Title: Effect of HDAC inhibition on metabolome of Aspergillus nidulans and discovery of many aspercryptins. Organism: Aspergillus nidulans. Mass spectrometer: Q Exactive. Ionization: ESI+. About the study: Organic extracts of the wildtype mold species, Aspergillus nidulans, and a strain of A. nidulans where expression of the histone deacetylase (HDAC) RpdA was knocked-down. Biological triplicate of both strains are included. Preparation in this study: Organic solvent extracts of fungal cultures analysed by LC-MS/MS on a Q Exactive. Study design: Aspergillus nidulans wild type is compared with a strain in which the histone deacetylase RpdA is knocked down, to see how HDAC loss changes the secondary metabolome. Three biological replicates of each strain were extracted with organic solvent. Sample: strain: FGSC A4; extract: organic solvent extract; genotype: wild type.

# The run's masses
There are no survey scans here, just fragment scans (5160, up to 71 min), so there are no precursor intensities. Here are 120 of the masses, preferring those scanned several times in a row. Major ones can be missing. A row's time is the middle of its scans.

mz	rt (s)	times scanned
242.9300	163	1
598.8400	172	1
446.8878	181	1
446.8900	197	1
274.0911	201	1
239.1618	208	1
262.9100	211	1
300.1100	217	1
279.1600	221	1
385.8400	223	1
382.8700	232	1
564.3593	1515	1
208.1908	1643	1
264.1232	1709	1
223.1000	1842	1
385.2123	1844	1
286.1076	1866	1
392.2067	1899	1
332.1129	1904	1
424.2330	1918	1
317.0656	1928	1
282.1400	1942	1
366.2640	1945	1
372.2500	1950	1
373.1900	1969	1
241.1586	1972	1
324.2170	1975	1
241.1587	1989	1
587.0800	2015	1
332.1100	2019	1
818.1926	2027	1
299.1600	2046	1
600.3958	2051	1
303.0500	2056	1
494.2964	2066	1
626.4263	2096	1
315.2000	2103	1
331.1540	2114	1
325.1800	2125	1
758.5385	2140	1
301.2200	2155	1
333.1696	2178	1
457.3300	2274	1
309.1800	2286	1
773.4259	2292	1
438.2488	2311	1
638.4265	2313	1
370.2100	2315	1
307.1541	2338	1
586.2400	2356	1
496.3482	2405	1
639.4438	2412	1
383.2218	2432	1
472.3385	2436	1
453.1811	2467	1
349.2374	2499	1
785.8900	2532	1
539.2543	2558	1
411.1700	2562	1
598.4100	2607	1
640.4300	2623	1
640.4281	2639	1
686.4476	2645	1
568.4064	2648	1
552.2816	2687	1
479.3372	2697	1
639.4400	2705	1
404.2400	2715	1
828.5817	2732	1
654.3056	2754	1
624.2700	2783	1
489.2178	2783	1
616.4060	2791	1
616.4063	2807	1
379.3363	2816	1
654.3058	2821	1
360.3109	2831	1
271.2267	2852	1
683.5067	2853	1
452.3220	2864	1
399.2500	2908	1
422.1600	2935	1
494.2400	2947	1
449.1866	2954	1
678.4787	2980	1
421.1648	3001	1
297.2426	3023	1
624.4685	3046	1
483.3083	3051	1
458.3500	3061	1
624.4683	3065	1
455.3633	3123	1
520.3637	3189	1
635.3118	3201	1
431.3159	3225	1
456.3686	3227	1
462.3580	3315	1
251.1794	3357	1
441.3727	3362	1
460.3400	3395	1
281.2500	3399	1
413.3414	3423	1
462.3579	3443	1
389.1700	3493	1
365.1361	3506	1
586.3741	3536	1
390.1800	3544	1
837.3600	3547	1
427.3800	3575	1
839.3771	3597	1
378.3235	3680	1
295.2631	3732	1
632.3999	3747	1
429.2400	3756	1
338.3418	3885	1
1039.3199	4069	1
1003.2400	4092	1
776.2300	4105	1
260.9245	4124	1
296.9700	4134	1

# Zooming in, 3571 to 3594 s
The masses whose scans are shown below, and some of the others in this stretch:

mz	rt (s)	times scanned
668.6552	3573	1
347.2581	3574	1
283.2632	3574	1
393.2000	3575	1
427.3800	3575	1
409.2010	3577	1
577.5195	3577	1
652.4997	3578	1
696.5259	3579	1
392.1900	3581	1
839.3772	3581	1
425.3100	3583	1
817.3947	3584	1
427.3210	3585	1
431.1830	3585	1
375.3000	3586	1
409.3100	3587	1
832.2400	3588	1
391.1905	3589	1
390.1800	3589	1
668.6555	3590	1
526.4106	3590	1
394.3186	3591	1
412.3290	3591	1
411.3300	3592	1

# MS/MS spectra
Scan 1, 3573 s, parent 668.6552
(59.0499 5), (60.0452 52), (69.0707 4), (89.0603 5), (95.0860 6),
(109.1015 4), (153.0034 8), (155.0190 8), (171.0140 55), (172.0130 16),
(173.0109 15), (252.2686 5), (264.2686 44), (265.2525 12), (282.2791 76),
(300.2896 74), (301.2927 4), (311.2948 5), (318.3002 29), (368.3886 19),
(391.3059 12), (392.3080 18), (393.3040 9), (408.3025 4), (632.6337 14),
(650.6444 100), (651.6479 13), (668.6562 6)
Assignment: Tentatively the lipid Cer 42:0;O3 (C42H85NO4, [M+H]+).
Peak formulas, by exact mass:
m/z 59.0499 C3H7O+
m/z 60.0452 C2H6NO+
m/z 95.0860 C7H11+
m/z 109.1015 C8H13+
m/z 252.2686 C17H34N+
m/z 264.2686 C18H34N+
m/z 265.2525 C18H33O+
m/z 282.2791 C18H36NO+
m/z 300.2896 C18H38NO2+
m/z 311.2948 C20H39O2+
m/z 318.3002 C18H40NO3+
m/z 368.3886 C24H50NO+
m/z 632.6337 C42H82NO2+ (loss of 2 H2O)
m/z 650.6444 C42H84NO3+ (loss of H2O)
m/z 668.6562 precursor

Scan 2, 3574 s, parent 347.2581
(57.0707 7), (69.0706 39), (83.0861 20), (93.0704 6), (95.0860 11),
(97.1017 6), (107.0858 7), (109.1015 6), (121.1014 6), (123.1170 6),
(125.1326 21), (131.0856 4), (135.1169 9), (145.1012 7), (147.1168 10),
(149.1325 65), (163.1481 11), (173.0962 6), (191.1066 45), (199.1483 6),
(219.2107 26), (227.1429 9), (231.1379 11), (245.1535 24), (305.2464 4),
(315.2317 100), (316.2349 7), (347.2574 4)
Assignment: Composition C22H35O3+; not identified further.
Peak formulas, by exact mass:
m/z 57.0707 C4H9+
m/z 69.0706 C5H9+
m/z 83.0861 C6H11+
m/z 93.0704 C7H9+
m/z 95.0860 C7H11+
m/z 97.1017 C7H13+
m/z 107.0858 C8H11+
m/z 109.1015 C8H13+
m/z 121.1014 C9H13+
m/z 123.1170 C9H15+
m/z 125.1326 C9H17+
m/z 131.0856 C10H11+
m/z 135.1169 C10H15+
m/z 145.1012 C11H13+
m/z 147.1168 C11H15+
m/z 149.1325 C11H17+
m/z 163.1481 C12H19+
m/z 173.0962 C12H13O+
m/z 191.1066 C12H15O2+
m/z 199.1483 C15H19+
m/z 219.2107 C16H27+
m/z 231.1379 C15H19O2+
m/z 245.1535 C16H21O2+
m/z 315.2317 C21H31O2+ (loss of CH4O)
m/z 347.2574 precursor

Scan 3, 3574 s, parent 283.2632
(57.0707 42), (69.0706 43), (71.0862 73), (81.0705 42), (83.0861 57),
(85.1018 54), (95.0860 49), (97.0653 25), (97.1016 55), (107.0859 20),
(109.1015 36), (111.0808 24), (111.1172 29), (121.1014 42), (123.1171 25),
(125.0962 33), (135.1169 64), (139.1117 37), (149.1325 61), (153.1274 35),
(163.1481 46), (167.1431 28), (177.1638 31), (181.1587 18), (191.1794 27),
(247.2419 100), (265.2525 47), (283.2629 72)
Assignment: Composition C18H35O2+; not identified further.
Peak formulas, by exact mass:
m/z 57.0707 C4H9+
m/z 69.0706 C5H9+
m/z 71.0862 C5H11+
m/z 81.0705 C6H9+
m/z 83.0861 C6H11+
m/z 85.1018 C6H13+
m/z 95.0860 C7H11+
m/z 97.0653 C6H9O+
m/z 97.1016 C7H13+
m/z 107.0859 C8H11+
m/z 109.1015 C8H13+
m/z 111.0808 C7H11O+
m/z 111.1172 C8H15+
m/z 121.1014 C9H13+
m/z 123.1171 C9H15+
m/z 125.0962 C8H13O+
m/z 135.1169 C10H15+
m/z 139.1117 C9H15O+
m/z 149.1325 C11H17+
m/z 153.1274 C10H17O+
m/z 167.1431 C11H19O+
m/z 181.1587 C12H21O+
m/z 247.2419 C18H31+ (loss of 2 H2O)
m/z 265.2525 C18H33O+ (loss of H2O)
m/z 283.2629 precursor

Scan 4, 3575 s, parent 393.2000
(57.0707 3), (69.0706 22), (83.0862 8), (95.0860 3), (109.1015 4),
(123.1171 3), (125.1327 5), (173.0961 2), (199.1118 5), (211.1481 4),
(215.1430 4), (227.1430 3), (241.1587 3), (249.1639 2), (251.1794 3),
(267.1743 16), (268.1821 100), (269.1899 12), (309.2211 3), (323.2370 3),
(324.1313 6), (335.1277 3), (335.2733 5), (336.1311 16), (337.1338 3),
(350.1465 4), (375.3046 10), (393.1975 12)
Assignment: Ranked ion formulas (unconfirmed): C24H29N2OS+, score 0.78. Top candidate: [M+H]+ of C24H28N2OS. If C24H29N2OS+: assigned product ions: 269.1899 C19H25O+, 267.1743 C19H23O+, 211.1481 C16H19+, 199.1118 C14H15O+, 125.1327 C9H17+, 109.1015 C8H13+, 83.0862 C6H11+, 69.0706 C5H9+. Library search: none.

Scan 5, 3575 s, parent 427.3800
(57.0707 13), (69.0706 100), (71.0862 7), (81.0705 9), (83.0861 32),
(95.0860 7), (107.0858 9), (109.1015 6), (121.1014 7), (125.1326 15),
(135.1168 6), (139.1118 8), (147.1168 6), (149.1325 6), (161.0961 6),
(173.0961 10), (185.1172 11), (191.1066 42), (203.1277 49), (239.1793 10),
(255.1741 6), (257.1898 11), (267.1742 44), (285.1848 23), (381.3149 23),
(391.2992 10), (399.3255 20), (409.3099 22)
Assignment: Small ions: 149.1325 C11H17+, 147.1168 C11H15+, 135.1168 C10H15+, 125.1326 C9H17+, 121.1014 C9H13+, 109.1015 C8H13+, 107.0858 C8H11+, 95.0860 C7H11+, 83.0861 C6H11+, 81.0705 C6H9+, 71.0862 C5H11+, 69.0706 C5H9+, 57.0707 C4H9+. No confident formula. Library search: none.

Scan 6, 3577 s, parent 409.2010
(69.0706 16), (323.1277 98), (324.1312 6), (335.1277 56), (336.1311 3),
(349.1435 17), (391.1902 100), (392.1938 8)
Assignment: Composition C25H29O5+; not identified further.
Peak formulas, by exact mass:
m/z 69.0706 C5H9+
m/z 323.1277 C20H19O4+ (loss of C5H10O)
m/z 335.1277 C21H19O4+ (loss of C4H10O)
m/z 349.1435 C22H21O4+ (loss of C3H8O)
m/z 391.1902 C25H27O4+ (loss of H2O)

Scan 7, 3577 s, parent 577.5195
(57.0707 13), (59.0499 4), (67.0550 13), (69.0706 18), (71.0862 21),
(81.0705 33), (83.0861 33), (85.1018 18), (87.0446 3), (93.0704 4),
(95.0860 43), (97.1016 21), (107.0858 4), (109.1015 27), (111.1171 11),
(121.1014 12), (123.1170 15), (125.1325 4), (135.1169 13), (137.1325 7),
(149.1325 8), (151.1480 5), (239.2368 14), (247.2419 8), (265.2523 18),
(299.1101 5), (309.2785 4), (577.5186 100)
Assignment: Best ion formula, uncertain: C37H69O4+.
Peak formulas, by exact mass:
m/z 57.0707 C4H9+
m/z 59.0499 C3H7O+
m/z 67.0550 C5H7+
m/z 69.0706 C5H9+
m/z 71.0862 C5H11+
m/z 81.0705 C6H9+
m/z 83.0861 C6H11+
m/z 85.1018 C6H13+
m/z 87.0446 C4H7O2+
m/z 93.0704 C7H9+
m/z 95.0860 C7H11+
m/z 97.1016 C7H13+
m/z 107.0858 C8H11+
m/z 109.1015 C8H13+
m/z 111.1171 C8H15+
m/z 121.1014 C9H13+
m/z 123.1170 C9H15+
m/z 125.1325 C9H17+
m/z 135.1169 C10H15+
m/z 137.1325 C10H17+
m/z 149.1325 C11H17+
m/z 151.1480 C11H19+
m/z 239.2368 C16H31O+
m/z 247.2419 C18H31+
m/z 265.2523 C18H33O+
m/z 309.2785 C20H37O2+
m/z 577.5186 precursor

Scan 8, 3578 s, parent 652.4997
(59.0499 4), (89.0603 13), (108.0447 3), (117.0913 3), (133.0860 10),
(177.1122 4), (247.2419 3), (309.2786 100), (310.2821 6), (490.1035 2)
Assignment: [M+NH4]+ of C34H66O10; a weak lead is CCCCCCCCC=CCCCCCCCC(=O)OCCOCCOCCOCCOCCOCCOCCOCCO or something close to it. Class: Fatty Acyls.
Peak formulas, by exact mass:
m/z 309.2786 C20H37O2+

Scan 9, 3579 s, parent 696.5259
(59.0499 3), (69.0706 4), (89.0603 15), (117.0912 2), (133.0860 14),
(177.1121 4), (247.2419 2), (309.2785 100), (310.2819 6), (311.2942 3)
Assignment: [M+NH4]+ of C36H70O11; a weak lead is CCCCCCCCC=CCCCCCCCC(=O)OCCOCCOCCOCCOCCOCCOCCOCCOCCO or something close to it. Class: Fatty Acyls.
Peak formulas, by exact mass:
m/z 89.0603 C4H9O2+
m/z 133.0860 C6H13O3+
m/z 177.1121 C8H17O4+
m/z 309.2785 C20H37O2+

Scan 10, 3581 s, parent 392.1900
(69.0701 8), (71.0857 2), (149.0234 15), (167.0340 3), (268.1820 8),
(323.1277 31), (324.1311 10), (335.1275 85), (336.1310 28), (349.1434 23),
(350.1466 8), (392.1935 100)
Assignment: Best ion formula, uncertain: C21H30NO4S+. This spectrum alone may not be enough to confirm it.

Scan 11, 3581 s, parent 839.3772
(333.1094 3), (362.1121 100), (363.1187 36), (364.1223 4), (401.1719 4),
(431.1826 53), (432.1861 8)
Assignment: Best ion formula, uncertain: C50H56NaO10+.
Peak formulas, by exact mass:
m/z 362.1121 C20H19NaO5+•
m/z 363.1187 C29H15+
m/z 401.1719 C24H26NaO4+

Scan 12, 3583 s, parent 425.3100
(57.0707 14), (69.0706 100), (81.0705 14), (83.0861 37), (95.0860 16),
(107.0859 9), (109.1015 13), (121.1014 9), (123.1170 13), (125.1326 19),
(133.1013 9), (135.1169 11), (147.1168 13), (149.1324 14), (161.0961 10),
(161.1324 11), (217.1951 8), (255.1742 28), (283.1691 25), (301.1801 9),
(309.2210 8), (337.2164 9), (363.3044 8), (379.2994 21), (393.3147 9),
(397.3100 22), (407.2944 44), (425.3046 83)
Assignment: Small ions: 161.1324 C12H17+, 149.1324 C11H17+, 147.1168 C11H15+, 135.1169 C10H15+, 133.1013 C10H13+, 125.1326 C9H17+, 123.1170 C9H15+, 121.1014 C9H13+, 109.1015 C8H13+, 107.0859 C8H11+, 95.0860 C7H11+, 83.0861 C6H11+, 81.0705 C6H9+, 69.0706 C5H9+, 57.0707 C4H9+. No confident formula. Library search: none.

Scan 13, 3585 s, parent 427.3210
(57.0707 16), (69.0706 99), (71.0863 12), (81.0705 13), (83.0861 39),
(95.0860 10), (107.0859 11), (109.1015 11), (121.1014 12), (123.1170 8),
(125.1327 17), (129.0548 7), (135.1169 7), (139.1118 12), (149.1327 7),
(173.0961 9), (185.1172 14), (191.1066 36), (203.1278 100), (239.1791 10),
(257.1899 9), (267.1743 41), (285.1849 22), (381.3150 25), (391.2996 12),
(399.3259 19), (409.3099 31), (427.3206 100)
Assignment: Likely formula C28H42O3 ([M+H]+, ion C28H43O3+). Class: Steroids and steroid derivatives.
Peak formulas, by exact mass:
m/z 57.0707 C4H9+
m/z 69.0706 C5H9+
m/z 71.0863 C5H11+
m/z 81.0705 C6H9+
m/z 83.0861 C6H11+
m/z 95.0860 C7H11+
m/z 107.0859 C8H11+
m/z 109.1015 C8H13+
m/z 121.1014 C9H13+
m/z 123.1170 C9H15+
m/z 125.1327 C9H17+
m/z 129.0548 C6H9O3+
m/z 135.1169 C10H15+
m/z 139.1118 C9H15O+
m/z 149.1327 C11H17+
m/z 173.0961 C12H13O+
m/z 185.1172 C10H17O3+
m/z 191.1066 C12H15O2+
m/z 239.1791 C18H23+
m/z 257.1899 C18H25O+
m/z 267.1743 C19H23O+
m/z 285.1849 C19H25O2+
m/z 381.3150 C27H41O+ (loss of CH2O2)
m/z 391.2996 C28H39O+ (loss of 2 H2O)
m/z 399.3259 C27H43O2+ (loss of CO)
m/z 409.3099 C28H41O2+ (loss of H2O)
m/z 427.3206 precursor
Chance of each structure for C28H42O3 [M+H]+:
5,8-Epidioxyergosta-6,9(11),22-trien-3-ol, CC(C)C(C)C=CC(C)C1CCC2C34C=CC5(CC(O)CCC5(C)C3=CCC12C)OO4, p=7%
CC(C)C(C)C=CC(C)C1CCC2C3C(=O)C4OC45CC(O)CCC5(C)C3=CCC12C, p=6%
something else, p=87%

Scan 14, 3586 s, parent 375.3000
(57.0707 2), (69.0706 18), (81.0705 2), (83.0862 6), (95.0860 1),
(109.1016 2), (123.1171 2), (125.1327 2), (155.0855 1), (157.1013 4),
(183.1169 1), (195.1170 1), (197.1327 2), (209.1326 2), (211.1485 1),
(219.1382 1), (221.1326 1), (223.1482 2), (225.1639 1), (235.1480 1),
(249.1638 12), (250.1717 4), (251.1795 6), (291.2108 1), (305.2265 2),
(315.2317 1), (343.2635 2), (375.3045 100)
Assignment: Small ions: 157.1013 C12H13+, 155.0855 C12H11+, 125.1327 C9H17+, 123.1171 C9H15+, 109.1016 C8H13+, 95.0860 C7H11+, 83.0862 C6H11+, 81.0705 C6H9+, 69.0706 C5H9+, 57.0707 C4H9+. Ranked ion formulas (unconfirmed): C23H39N2O2+, score 0.20. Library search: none.

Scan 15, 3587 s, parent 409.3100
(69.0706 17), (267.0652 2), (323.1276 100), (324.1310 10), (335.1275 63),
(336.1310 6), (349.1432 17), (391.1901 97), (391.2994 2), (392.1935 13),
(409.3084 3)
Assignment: Composition C28H41O2+; not identified further. Another ion of the same compound would help confirm this. Much of the strong signal is not assigned to this ion.

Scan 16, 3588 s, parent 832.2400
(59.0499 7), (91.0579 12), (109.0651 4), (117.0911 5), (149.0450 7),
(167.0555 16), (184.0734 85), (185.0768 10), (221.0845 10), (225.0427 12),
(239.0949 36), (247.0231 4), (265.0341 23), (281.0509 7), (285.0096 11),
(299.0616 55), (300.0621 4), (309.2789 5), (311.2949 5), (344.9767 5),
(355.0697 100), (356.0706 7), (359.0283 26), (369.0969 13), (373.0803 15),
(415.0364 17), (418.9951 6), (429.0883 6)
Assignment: Likely siloxane background ion.

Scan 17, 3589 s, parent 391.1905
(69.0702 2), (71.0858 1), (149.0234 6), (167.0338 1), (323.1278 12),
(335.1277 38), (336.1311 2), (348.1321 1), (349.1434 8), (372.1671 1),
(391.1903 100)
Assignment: Best ion formula, uncertain: C25H27O4+.
Peak formulas, by exact mass:
m/z 69.0702 C5H9+
m/z 149.0234 C8H5O3+
m/z 323.1278 C20H19O4+ (loss of C5H8)
m/z 335.1277 C21H19O4+ (loss of C4H8)
m/z 349.1434 C22H21O4+ (loss of C3H6)
m/z 391.1903 precursor

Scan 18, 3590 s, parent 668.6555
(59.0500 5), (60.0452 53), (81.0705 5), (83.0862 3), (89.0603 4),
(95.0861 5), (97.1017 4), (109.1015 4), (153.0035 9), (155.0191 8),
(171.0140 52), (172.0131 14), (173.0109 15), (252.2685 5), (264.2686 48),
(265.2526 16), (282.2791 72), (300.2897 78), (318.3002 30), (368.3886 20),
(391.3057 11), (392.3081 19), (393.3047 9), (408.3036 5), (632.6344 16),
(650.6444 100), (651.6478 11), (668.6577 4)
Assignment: Tentatively the lipid Cer 42:0;O3 (C42H85NO4, [M+H]+).
Peak formulas, by exact mass:
m/z 59.0500 C3H7O+
m/z 60.0452 C2H6NO+
m/z 81.0705 C6H9+
m/z 95.0861 C7H11+
m/z 97.1017 C7H13+
m/z 109.1015 C8H13+
m/z 252.2685 C17H34N+
m/z 264.2686 C18H34N+
m/z 265.2526 C18H33O+
m/z 282.2791 C18H36NO+
m/z 300.2897 C18H38NO2+
m/z 318.3002 C18H40NO3+
m/z 368.3886 C24H50NO+
m/z 632.6344 C42H82NO2+ (loss of 2 H2O)
m/z 650.6444 C42H84NO3+ (loss of H2O)
m/z 668.6577 precursor

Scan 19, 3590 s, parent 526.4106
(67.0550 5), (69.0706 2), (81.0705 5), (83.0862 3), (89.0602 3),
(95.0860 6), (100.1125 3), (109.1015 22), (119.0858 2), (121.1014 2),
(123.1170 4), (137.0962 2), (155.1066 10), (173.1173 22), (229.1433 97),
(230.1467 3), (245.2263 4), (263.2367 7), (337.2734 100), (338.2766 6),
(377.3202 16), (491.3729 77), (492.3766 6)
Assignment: Likely formula C30H52O6 ([M+NH4]+, ion C30H56NO6+). Class: Glycerolipids.
Peak formulas, by exact mass:
m/z 67.0550 C5H7+
m/z 81.0705 C6H9+
m/z 95.0860 C7H11+
m/z 109.1015 C8H13+
m/z 155.1066 C9H15O2+
m/z 173.1173 C9H17O3+
m/z 229.1433 C12H21O4+
m/z 245.2263 C18H29+
m/z 263.2367 C18H31O+
m/z 337.2734 C21H37O3+
m/z 377.3202 C28H41+
m/z 491.3729 C30H51O5+ (loss of H2O + NH3)

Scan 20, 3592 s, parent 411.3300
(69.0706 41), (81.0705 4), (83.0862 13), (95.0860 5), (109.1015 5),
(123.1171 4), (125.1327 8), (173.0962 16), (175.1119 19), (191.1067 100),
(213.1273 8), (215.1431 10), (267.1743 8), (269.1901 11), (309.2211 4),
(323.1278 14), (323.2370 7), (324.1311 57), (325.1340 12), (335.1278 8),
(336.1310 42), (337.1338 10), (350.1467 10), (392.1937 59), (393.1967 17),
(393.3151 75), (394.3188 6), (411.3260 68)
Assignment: Small ions: 125.1327 C9H17+, 109.1015 C8H13+, 83.0862 C6H11+, 69.0706 C5H9+. No confident formula. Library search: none.

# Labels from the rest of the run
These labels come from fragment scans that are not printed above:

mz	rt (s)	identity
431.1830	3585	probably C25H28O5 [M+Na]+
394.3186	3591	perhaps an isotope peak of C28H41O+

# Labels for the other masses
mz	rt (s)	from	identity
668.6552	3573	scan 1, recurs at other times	tentatively Cer 42:0;O3, C42H85NO4 [M+H]+ (perhaps background, or a peak's tail)
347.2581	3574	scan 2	C22H35O3+
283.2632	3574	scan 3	C18H35O2+
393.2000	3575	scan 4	unlabelled
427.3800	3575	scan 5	unlabelled
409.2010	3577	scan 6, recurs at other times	C25H29O5+ (perhaps background, or a peak's tail)
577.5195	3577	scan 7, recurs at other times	tentatively C37H69O4+ (perhaps background, or a peak's tail)
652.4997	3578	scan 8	tentatively CCCCCCCCC=CCCCCCCCC(=O)OCCOCCOCCOCCOCCOCCOCCOCCO or an isomer, C34H66O10 [M+NH4]+, usually a lab contaminant
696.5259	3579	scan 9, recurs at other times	tentatively CCCCCCCCC=CCCCCCCCC(=O)OCCOCCOCCOCCOCCOCCOCCOCCOCCO or an isomer, C36H70O11 [M+NH4]+, usually a lab contaminant (perhaps background, or a peak's tail)
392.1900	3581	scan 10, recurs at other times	tentatively C21H30NO4S+ (perhaps background, or a peak's tail)
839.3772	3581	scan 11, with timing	probably [2M+Na]+ of the molecule that gives 431.1830 (C25H28O5)
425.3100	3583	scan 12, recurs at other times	unlabelled (perhaps background, or a peak's tail)
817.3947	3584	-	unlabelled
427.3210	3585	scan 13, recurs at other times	probably C28H42O3 [M+H]+ (perhaps background, or a peak's tail)
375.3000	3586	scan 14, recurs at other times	unlabelled (perhaps background, or a peak's tail)
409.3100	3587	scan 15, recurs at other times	probably C28H41O2+ (the spectrum may be mixed) (perhaps background, or a peak's tail)
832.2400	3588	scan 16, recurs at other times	probably a siloxane background ion (perhaps background, or a peak's tail)
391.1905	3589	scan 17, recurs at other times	tentatively C25H27O4+ (perhaps background, or a peak's tail)
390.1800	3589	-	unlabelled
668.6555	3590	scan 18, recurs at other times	tentatively Cer 42:0;O3, C42H85NO4 [M+H]+ (perhaps background, or a peak's tail)
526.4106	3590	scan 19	probably C30H52O6 [M+NH4]+
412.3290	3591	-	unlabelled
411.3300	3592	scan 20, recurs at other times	unlabelled (perhaps background, or a peak's tail)

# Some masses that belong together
- At 3585 s, 2 masses probably come from one molecule, C25H28O5: 431.1830 [M+Na]+ and 839.3772 [2M+Na]+.